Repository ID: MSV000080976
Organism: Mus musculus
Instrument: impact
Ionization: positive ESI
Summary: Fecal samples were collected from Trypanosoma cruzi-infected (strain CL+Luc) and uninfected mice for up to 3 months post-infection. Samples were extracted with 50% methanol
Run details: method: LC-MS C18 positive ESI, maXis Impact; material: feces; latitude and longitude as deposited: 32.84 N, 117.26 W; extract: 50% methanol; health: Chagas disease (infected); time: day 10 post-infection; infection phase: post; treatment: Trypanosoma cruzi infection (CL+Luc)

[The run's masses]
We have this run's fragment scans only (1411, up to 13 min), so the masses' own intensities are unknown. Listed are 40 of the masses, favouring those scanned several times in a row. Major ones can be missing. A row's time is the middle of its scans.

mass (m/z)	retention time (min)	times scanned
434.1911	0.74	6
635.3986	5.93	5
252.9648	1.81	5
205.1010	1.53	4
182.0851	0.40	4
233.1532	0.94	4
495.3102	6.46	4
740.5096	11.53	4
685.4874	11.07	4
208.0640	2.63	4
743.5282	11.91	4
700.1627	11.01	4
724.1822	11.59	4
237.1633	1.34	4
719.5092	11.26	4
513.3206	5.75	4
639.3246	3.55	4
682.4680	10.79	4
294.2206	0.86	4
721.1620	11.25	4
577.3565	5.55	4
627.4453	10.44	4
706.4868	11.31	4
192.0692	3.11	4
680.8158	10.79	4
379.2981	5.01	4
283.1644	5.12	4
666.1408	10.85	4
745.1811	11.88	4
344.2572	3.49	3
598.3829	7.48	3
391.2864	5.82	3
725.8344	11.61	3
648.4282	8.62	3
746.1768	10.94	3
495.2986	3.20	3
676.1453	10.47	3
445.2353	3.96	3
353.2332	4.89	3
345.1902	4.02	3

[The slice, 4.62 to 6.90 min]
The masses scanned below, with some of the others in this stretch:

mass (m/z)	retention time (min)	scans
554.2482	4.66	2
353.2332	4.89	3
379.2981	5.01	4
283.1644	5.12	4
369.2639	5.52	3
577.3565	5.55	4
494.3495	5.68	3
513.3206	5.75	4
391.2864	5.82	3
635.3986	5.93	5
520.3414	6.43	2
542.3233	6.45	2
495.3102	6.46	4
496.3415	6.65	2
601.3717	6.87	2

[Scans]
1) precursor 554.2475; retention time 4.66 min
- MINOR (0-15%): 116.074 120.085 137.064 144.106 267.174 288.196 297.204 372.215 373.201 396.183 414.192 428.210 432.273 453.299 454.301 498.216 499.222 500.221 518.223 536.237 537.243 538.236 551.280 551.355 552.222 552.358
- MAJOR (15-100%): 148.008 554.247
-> Formula C27H41NO7P2 ([M+H]+), rings plus double bonds: 9. No structure assigned.
Fragment ions: 288.196: C18H26NO2+ | 498.216: C24H38NO6P2+ loss of C3H4O | 518.223: C27H38NO5P2+ loss of 2 H2O | 536.237: C27H40NO6P2+ loss of H2O | 554.247: C27H42NO7P2+ (precursor)

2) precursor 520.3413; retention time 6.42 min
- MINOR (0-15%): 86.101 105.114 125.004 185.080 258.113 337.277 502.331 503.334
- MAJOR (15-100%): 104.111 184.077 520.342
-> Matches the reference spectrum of LPC 18:2: C26H50NO7P, ion [M+H]+. The chain is known only by its carbons and double bonds. (lysophosphatidylcholine).
Fragment ions: 184.077: C12H10NO+ | 502.331: C26H49NO6P+ loss of H2O | 520.342: C26H51NO7P+ (precursor)

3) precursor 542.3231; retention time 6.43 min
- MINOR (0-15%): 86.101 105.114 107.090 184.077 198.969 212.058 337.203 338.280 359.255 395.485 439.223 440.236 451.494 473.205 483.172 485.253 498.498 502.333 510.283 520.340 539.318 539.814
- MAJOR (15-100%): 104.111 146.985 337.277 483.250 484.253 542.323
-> Elutes with scan 2, and the two masses fit one molecule, C26H50NO7P, as [M+H]+ there and [M+Na]+ here. The ion is then C26H50NNaO7P+.
Fragment ions: 146.985: C4H4O4P+ | 184.077: C12H10NO+ | 337.277: C21H37O3+ | 483.250: C23H41NaO7P+ loss of C3H9N | 542.323: C26H50NNaO7P+ (precursor)

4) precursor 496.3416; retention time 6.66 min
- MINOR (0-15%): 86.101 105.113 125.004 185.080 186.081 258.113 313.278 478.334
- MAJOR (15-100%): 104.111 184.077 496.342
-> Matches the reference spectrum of LPC 16:0: C24H51NO7P, ion [M]+. Belongs to lysophosphatidylcholine.
Fragment ions: 184.077: C12H10NO+ | 313.278: C19H37O3+ | 478.334: C24H49NO6P+ loss of H2O | 496.342: C24H51NO7P+ (precursor)

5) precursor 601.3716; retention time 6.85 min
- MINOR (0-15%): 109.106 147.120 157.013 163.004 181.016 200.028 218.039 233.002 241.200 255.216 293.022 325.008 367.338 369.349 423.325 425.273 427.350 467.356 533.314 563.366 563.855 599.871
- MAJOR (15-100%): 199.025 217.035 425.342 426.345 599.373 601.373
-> Ion formula C33H54NaO8+; adduct and structure open. (p = 0.91). Likely class: Steroids and steroid derivatives. This ion alone may not settle the call.
Fragment ions: 199.025: C8H7O6+ | 425.273: C25H38NaO4+ | 425.342: C27H46NaO2+ | 601.373: C33H54NaO8+ (precursor)

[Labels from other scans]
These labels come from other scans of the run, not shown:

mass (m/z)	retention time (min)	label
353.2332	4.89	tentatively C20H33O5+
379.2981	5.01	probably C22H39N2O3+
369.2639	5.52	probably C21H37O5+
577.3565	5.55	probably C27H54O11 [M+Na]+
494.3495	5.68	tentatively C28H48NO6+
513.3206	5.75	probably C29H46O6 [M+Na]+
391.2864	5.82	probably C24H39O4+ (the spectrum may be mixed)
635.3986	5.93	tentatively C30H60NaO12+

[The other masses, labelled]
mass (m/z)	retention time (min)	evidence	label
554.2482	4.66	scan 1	probably C27H41NO7P2 [M+H]+
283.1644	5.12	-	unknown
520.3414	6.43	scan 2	putatively LPC 18:2, C26H50NO7P [M+H]+
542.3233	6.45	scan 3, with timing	probably [M+Na]+ of the molecule that gives 520.3414 (putatively LPC 18:2)
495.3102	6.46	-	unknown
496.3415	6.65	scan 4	putatively LPC 16:0, C24H51NO7P [M]+
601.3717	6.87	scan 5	probably C33H54NaO8+

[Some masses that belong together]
- At 6.43 min, 2 masses probably come from one molecule, putatively LPC 18:2 (C26H50NO7P): 520.3414 [M+H]+ and 542.3233 [M+Na]+.